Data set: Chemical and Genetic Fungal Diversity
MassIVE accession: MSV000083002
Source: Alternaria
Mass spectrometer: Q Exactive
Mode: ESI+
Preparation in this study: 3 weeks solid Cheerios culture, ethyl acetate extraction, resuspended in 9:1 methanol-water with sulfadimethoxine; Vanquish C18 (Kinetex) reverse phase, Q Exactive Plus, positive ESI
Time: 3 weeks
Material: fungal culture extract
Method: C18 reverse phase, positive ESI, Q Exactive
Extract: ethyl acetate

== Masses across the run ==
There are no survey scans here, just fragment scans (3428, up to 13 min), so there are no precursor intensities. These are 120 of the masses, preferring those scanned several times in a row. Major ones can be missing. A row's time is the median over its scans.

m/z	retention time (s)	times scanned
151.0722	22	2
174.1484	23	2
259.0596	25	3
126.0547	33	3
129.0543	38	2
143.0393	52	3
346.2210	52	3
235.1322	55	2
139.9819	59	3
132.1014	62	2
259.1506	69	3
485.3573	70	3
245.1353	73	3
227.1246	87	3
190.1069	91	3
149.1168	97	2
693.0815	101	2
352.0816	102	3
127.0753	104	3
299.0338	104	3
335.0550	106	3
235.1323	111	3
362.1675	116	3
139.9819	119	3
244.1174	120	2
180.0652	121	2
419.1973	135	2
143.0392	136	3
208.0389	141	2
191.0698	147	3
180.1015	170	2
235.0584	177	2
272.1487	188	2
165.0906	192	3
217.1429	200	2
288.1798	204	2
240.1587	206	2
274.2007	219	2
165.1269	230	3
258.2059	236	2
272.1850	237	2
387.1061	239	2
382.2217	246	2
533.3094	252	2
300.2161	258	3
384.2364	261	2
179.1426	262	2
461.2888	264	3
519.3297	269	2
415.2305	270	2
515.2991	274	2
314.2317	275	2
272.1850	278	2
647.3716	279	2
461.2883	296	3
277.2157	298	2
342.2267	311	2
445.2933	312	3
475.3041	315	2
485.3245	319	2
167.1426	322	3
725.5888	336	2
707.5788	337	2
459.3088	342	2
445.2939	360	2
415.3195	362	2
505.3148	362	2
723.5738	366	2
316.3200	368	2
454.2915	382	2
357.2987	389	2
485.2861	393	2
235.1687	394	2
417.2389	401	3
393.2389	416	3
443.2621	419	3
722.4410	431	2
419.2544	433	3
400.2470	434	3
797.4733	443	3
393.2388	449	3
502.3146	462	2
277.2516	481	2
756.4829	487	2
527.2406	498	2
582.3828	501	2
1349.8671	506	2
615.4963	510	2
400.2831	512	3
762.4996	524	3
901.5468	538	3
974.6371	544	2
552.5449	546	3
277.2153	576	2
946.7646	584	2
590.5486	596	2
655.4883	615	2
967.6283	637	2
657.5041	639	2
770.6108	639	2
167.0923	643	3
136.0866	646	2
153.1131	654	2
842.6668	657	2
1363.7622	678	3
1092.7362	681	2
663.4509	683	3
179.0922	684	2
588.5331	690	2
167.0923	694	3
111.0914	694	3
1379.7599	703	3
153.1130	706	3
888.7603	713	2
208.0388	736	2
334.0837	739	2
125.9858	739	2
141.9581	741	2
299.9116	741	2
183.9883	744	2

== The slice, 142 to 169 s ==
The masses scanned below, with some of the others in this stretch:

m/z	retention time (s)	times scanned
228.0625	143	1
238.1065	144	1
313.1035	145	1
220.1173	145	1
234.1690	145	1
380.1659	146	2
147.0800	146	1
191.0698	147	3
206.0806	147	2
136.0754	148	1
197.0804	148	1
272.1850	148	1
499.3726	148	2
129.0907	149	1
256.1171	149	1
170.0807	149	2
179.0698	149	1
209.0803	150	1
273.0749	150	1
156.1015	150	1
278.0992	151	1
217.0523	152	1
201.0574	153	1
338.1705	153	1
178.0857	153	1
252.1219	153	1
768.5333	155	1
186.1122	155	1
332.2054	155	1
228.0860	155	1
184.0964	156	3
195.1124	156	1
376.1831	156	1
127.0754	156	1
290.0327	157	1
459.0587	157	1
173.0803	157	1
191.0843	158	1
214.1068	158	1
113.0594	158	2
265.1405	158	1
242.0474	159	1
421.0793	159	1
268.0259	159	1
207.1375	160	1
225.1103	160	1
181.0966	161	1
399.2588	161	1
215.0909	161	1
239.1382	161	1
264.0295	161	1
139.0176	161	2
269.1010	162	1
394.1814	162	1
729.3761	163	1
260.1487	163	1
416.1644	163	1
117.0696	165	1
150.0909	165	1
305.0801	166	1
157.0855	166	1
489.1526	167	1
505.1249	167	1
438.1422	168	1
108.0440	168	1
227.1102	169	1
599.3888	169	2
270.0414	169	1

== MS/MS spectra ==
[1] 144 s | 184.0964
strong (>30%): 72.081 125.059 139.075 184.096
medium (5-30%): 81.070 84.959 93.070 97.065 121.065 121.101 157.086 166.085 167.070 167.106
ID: Composition C9H14NO3+; not identified further. Confidence 1.00.
Assigned peaks: 72.081 = C4H10N+; 81.070 = C6H9+; 93.070 = C7H9+; 97.065 = C6H9O+; 121.065 = C8H9O+; 125.059 = C7H9O2+; 139.075 = C8H11O2+; 157.086 = C8H13O3+; 166.085 = C9H12NO2+; 167.070 = C9H11O3+; 184.096 = precursor

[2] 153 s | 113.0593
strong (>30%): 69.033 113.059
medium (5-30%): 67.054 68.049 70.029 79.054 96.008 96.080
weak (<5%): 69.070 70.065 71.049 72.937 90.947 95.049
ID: Composition C6H9O2+; not identified further. Possibly formed in the source. Confidence 1.00.
Assigned peaks: 67.054 = C5H7+; 69.033 = C4H5O+; 69.070 = C5H9+; 71.049 = C4H7O+; 95.049 = C6H7O+; 113.059 = precursor

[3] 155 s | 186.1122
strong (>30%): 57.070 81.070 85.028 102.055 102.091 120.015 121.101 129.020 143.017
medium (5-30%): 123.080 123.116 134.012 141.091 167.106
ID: Ion C9H16NO3+, likely [M+H]+ of C9H15NO3; structure open. Confidence 0.78.
Assigned peaks: 57.070 = C4H9+; 81.070 = C6H9+; 85.028 = C4H5O2+; 102.055 = C4H8NO2+; 102.091 = C5H12NO+; 123.080 = C8H11O+; 141.091 = C8H13O2+
Structure candidates for C9H15NO3 [M+H]+, most likely first: CC(=O)CC(=O)NC(=O)CC(C)C (in silico): 0.07; 2-methyl-N-(3-oxobutanoyl)butanamide, CCC(C)C(=O)NC(=O)CC(C)=O: 0.06; N-(3-oxobutanoyl)pentanamide, CCCCC(=O)NC(=O)CC(C)=O: 0.04; other: 0.83

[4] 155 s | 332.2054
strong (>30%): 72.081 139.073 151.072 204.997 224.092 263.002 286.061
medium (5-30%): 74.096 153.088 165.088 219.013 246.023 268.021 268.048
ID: Ion formula probably C16H30NO6+. This scan alone may not settle the call. Some main peaks are unassigned, so the spectrum may be mixed.

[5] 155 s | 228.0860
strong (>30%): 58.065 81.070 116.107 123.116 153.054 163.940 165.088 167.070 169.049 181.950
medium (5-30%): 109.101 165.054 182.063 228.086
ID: Ion formula probably C10H14NO5+. Confidence 0.76.
Assigned peaks: 58.065 = C3H8N+; 81.070 = C6H9+; 109.101 = C8H13+; 153.054 = C8H9O3+; 165.054 = C9H9O3+; 167.070 = C9H11O3+; 169.049 = C8H9O4+; 228.086 = precursor

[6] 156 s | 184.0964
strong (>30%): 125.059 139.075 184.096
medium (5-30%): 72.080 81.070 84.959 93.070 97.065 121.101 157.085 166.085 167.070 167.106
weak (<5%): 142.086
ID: Ion C9H14NO3+, likely [M+H]+ of C9H13NO3; structure open. Confidence 0.93.
Assigned peaks: 72.080 = C4H10N+; 81.070 = C6H9+; 93.070 = C7H9+; 97.065 = C6H9O+; 125.059 = C7H9O2+; 139.075 = C8H11O2+; 142.086 = C7H12NO2+; 157.085 = C8H13O3+; 166.085 = C9H12NO2+; 167.070 = C9H11O3+; 184.096 = precursor
Structure candidates for C9H13NO3 [M+H]+, most likely first: 3-Aipta, CC(=O)C1=C(O)C(C(C)C)NC1=O: 0.20; other: 0.80

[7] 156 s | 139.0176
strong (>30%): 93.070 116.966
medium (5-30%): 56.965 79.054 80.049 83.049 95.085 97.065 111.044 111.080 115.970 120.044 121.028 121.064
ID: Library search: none. No confident formula.

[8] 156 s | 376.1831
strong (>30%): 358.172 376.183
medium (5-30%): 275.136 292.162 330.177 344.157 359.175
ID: Ion formula probably C17H27N3NaO5+. Confidence 0.68.
Assigned peaks: 275.136 = C13H20N2NaO3+; 292.162 = C13H23N3NaO3+; 330.177 = C16H25N3NaO3+; 344.157 = C16H23N3NaO4+; 358.172 = C17H25N3NaO4+; 376.183 = precursor

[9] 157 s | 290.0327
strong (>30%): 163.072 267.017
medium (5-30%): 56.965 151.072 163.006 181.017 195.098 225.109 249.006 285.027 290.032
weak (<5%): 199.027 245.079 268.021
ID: Reads as metal adduct ion. Confidence 0.52.

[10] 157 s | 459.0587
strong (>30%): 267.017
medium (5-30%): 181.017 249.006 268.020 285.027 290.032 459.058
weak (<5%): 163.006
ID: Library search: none. Tentative formulas, best first: C19H15N4O8S+ 0.26.

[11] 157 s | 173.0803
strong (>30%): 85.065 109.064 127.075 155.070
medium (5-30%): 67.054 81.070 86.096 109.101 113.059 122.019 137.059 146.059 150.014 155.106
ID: Formula only (level 4): ion C8H13O4+; adduct uncertain.
Assigned peaks: 67.054 = C5H7+; 81.070 = C6H9+; 85.065 = C5H9O+; 109.064 = C7H9O+; 113.059 = C6H9O2+; 127.075 = C7H11O2+; 137.059 = C8H9O2+; 155.070 = C8H11O3+

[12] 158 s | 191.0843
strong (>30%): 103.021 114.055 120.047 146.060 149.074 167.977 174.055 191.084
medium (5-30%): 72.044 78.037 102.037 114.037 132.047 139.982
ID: Ion C7H15N2O2S+, likely [M+H]+ of C7H14N2O2S; structure open. Confidence 0.81.
Assigned peaks: 72.044 = C3H6NO+; 78.037 = C2H8NS+; 102.037 = C4H8NS+; 103.021 = C4H7OS+; 114.037 = C5H8NS+; 114.055 = C5H8NO2+; 120.047 = C4H10NOS+; 132.047 = C5H10NOS+; 149.074 = C5H13N2OS+; 191.084 = precursor
Structure candidates for C7H14N2O2S [M+H]+, most likely first: S-[2-(3-aminopropanoylamino)ethyl] ethanethioate, CC(=O)SCCNC(=O)CCN: 0.24; 3-acetamido-N-(2-sulfanylethyl)propanamide, CC(=O)NCCC(=O)NCCS: 0.05; CC(=O)NCCC(=O)SCCN (in silico): 0.04; other: 0.67

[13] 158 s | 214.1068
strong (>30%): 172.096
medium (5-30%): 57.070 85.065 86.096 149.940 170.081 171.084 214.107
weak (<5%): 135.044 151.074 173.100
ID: Composition C10H16NO4+; not identified further. Confidence 1.00.
Assigned peaks: 57.070 = C4H9+; 85.065 = C5H9O+; 86.096 = C5H12N+; 135.044 = C8H7O2+; 170.081 = C8H12NO3+; 172.096 = C8H14NO3+; 214.107 = precursor

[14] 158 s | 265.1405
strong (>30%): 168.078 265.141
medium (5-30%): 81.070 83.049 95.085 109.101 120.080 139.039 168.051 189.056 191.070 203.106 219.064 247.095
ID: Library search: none. No confident formula. Small ions: 120.080 C8H10N+, 109.101 C8H13+, 95.085 C7H11+, 83.049 C5H7O+, 81.070 C6H9+. Commonly read as 120.080 (phenylalanine immonium), though other structures fit.

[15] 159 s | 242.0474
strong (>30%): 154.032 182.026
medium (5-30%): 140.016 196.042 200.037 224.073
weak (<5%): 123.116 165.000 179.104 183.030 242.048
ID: Ion C10H12NO4S+, likely [M+H]+ of C10H11NO4S; structure open. Confidence 0.99.
Assigned peaks: 140.016 = C6H6NOS+; 154.032 = C7H8NOS+; 165.000 = C8H5O2S+; 182.026 = C8H8NO2S+; 196.042 = C9H10NO2S+; 200.037 = C8H10NO3S+; 242.048 = precursor
Structure candidates for C10H11NO4S [M+H]+, most likely first: 2-(5-acetamido-2-hydroxyphenyl)sulfanylacetic acid, CC(=O)Nc1ccc(O)c(SCC(=O)O)c1: 0.15; CC(=O)Nc1cc(SCC(=O)O)ccc1O (in silico): 0.09; other: 0.76

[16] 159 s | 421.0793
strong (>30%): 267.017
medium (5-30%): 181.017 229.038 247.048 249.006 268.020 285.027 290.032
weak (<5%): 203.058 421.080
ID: Reads as metal adduct ion. Confidence 0.74.

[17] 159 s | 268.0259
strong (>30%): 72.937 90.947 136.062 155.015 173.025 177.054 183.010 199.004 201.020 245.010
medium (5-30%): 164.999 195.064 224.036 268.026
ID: Probably not a sample metabolite as such: iron adduct ion, FeC10H14NO4+. Confidence 0.81.

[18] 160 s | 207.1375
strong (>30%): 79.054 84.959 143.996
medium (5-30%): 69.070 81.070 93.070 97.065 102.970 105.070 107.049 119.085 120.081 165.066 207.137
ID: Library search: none. No confident formula. Small ions: 119.085 C9H11+, 107.049 C7H7O+, 105.070 C8H9+, 97.065 C6H9O+, 93.070 C7H9+, 81.070 C6H9+, 79.054 C6H7+, 69.070 C5H9+.

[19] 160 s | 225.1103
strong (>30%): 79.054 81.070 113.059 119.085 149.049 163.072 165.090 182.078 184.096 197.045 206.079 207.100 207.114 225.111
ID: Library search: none. No confident formula. Neutral losses: H2O to 207.100, C2H4O2 to 165.090, C6H10O4 to 79.054. Small ions: 119.085 C9H11+, 113.059 C6H9O2+, 81.070 C6H9+, 79.054 C6H7+.

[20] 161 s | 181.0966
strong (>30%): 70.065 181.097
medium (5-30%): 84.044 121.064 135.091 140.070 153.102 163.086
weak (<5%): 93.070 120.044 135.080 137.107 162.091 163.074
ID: Composition C9H13N2O2+; not identified further. Confidence 0.96.
Assigned peaks: 70.065 = C4H8N+; 84.044 = C4H6NO+; 93.070 = C7H9+; 120.044 = C7H6NO+; 121.064 = C8H9O+; 135.091 = C8H11N2+; 137.107 = C8H13N2+; 140.070 = C7H10NO2+; 153.102 = C8H13N2O+; 163.086 = C9H11N2O+; 181.097 = precursor

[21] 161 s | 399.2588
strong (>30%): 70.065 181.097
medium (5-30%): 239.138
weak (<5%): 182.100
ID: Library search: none. Tentative formulas, best first: C19H35N4O5+ 0.73. If right, neutral C19H34N4O5, [M+H]+. Under C19H35N4O5+: peaks explained: 239.138 C12H19N2O3+, 181.097 C9H13N2O2+, 70.065 C4H8N+.

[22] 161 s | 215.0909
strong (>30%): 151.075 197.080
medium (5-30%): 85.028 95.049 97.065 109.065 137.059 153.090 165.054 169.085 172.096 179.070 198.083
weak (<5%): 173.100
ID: Composition C10H15O5+; not identified further. Confidence 1.00.
Assigned peaks: 85.028 = C4H5O2+; 95.049 = C6H7O+; 97.065 = C6H9O+; 109.065 = C7H9O+; 137.059 = C8H9O2+; 151.075 = C9H11O2+; 153.090 = C9H13O2+; 165.054 = C9H9O3+; 169.085 = C9H13O3+; 179.070 = C10H11O3+; 197.080 = C10H13O4+

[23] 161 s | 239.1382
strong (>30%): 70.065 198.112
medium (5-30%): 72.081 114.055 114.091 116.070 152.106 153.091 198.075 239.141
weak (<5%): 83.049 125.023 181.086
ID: Ion formula probably C12H19N2O3+. Confidence 0.77. Class: Carboxylic acids and derivatives.
Assigned peaks: 70.065 = C4H8N+; 72.081 = C4H10N+; 83.049 = C5H7O+; 114.055 = C5H8NO2+; 114.091 = C6H12NO+; 116.070 = C5H10NO2+; 125.023 = C6H5O3+; 152.106 = C9H14NO+; 153.091 = C9H13O2+; 181.086 = C10H13O3+; 198.112 = C10H16NO3+

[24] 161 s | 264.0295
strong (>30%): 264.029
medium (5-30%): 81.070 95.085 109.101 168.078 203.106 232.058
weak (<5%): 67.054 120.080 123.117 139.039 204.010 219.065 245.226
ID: Appears at about the same time as scan 15, and together they fit one molecule, C10H11NO4S, as [M+H]+ there and [M+Na]+ here. That would make the ion C10H11NNaO4S+.
Assigned peaks: 67.054 = C5H7+; 81.070 = C6H9+; 95.085 = C7H11+; 120.080 = C8H10N+; 139.039 = C7H7O3+; 168.078 = C10H11NNa+; 204.010 = C10H6NO2S+; 232.058 = C10H11NNaO4+; 264.029 = precursor

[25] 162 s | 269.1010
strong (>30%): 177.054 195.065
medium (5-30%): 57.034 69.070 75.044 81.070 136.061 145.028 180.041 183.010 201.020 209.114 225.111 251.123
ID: Composition C13H17O6+; not identified further. Confidence 0.97.
Assigned peaks: 57.034 = C3H5O+; 69.070 = C5H9+; 75.044 = C3H7O2+; 81.070 = C6H9+; 145.028 = C9H5O2+; 177.054 = C10H9O3+; 180.041 = C9H8O4+•; 195.065 = C10H11O4+; 225.111 = C12H17O4+

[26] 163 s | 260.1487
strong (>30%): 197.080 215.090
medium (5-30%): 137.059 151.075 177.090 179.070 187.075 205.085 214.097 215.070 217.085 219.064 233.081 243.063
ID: Ion C12H22NO5+, likely [M+NH4]+ of C12H18O5; structure open. Confidence 0.94.
Assigned peaks: 137.059 = C8H9O2+; 151.075 = C9H11O2+; 177.090 = C11H13O2+; 179.070 = C10H11O3+; 197.080 = C10H13O4+; 215.090 = C10H15O5+

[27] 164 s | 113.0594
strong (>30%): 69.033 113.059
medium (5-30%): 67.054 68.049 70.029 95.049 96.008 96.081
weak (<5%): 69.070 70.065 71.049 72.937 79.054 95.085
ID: [M+H-H2O]+ of C6H10O3; best candidate, uncertain: (Hydroxyethyl)methacrylate, C=C(C)C(=O)OCCO. Confidence 0.66.
Assigned peaks: 67.054 = C5H7+; 69.033 = C4H5O+; 69.070 = C5H9+; 71.049 = C4H7O+; 95.049 = C6H7O+; 113.059 = precursor
Structure candidates for C6H10O3 [M+H-H2O]+, most likely first: (Hydroxyethyl)methacrylate, C=C(C)C(=O)OCCO: 0.66; other: 0.34

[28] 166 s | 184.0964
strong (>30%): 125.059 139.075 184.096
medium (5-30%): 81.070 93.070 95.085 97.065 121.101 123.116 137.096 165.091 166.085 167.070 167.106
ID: Ion C9H14NO3+, likely [M+H]+ of C9H13NO3; structure open. Confidence 0.92.
Assigned peaks: 81.070 = C6H9+; 93.070 = C7H9+; 95.085 = C7H11+; 97.065 = C6H9O+; 125.059 = C7H9O2+; 139.075 = C8H11O2+; 167.070 = C9H11O3+; 184.096 = precursor
Structure candidates for C9H13NO3 [M+H]+, most likely first: 3-Aipta, CC(=O)C1=C(O)C(C(C)C)NC1=O: 0.20; other: 0.80

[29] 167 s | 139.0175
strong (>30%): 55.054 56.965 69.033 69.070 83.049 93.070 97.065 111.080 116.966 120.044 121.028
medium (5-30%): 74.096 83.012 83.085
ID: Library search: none. No confident formula. Small ions: 55.054 C4H7+.

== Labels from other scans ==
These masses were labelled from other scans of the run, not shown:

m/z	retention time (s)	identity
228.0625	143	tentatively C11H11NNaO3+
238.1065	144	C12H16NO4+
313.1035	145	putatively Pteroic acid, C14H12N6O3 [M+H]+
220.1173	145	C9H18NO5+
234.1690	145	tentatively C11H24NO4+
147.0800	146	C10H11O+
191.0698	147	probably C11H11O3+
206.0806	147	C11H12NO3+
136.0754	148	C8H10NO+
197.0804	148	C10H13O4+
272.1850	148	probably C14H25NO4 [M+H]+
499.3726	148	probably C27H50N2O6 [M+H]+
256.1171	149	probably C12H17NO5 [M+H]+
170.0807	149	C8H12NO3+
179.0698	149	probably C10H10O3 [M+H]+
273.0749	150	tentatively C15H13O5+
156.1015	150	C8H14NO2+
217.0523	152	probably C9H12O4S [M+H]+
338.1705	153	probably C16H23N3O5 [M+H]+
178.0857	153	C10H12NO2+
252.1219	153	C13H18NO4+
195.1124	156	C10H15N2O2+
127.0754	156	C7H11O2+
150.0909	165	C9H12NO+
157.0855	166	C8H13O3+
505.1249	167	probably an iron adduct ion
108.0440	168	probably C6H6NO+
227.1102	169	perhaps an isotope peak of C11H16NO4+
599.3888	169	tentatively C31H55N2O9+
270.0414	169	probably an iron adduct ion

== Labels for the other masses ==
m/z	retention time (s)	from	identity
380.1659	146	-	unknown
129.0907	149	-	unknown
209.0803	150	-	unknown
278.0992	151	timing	probably [M+Na]+ of the molecule that gives 256.1171 (C12H17NO5)
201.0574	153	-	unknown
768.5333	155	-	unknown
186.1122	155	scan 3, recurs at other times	probably C9H15NO3 [M+H]+ (perhaps background, or a peak's tail)
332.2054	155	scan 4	tentatively C16H30NO6+ (the spectrum may be mixed)
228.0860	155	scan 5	tentatively C10H14NO5+
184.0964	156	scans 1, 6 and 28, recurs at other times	probably C9H13NO3 [M+H]+ (perhaps background, or a peak's tail)
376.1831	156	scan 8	tentatively C17H27N3NaO5+
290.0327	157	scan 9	probably a metal adduct ion
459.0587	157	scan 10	unknown
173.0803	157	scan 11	C8H13O4+
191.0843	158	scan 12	probably C7H14N2O2S [M+H]+
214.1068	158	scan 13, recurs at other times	C10H16NO4+ (perhaps background, or a peak's tail)
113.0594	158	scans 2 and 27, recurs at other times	tentatively (Hydroxyethyl)methacrylate, C6H10O3 [M+H-H2O]+, usually a lab contaminant (perhaps background, or a peak's tail)
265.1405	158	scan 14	unknown
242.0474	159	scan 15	probably C10H11NO4S [M+H]+
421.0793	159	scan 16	probably a metal adduct ion
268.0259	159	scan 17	probably an iron adduct ion
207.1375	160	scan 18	unknown
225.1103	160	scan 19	unknown
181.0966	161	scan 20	C9H13N2O2+
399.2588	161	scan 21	unknown
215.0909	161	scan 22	C10H15O5+
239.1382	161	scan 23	tentatively C12H19N2O3+
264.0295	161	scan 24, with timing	probably [M+Na]+ of the molecule that gives 242.0474 (C10H11NO4S)
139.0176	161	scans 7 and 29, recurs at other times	unknown (perhaps background, or a peak's tail)
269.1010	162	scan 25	C13H17O6+
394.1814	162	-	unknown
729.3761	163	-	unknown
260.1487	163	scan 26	probably C12H18O5 [M+NH4]+
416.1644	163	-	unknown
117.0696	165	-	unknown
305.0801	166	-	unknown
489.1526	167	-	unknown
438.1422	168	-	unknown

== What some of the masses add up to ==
- At 149 s, 2 masses probably come from one molecule, C12H17NO5: 256.1171 [M+H]+ and 278.0992 [M+Na]+.
- At 159 s, 2 masses probably come from one molecule, C10H11NO4S: 242.0474 [M+H]+ and 264.0295 [M+Na]+.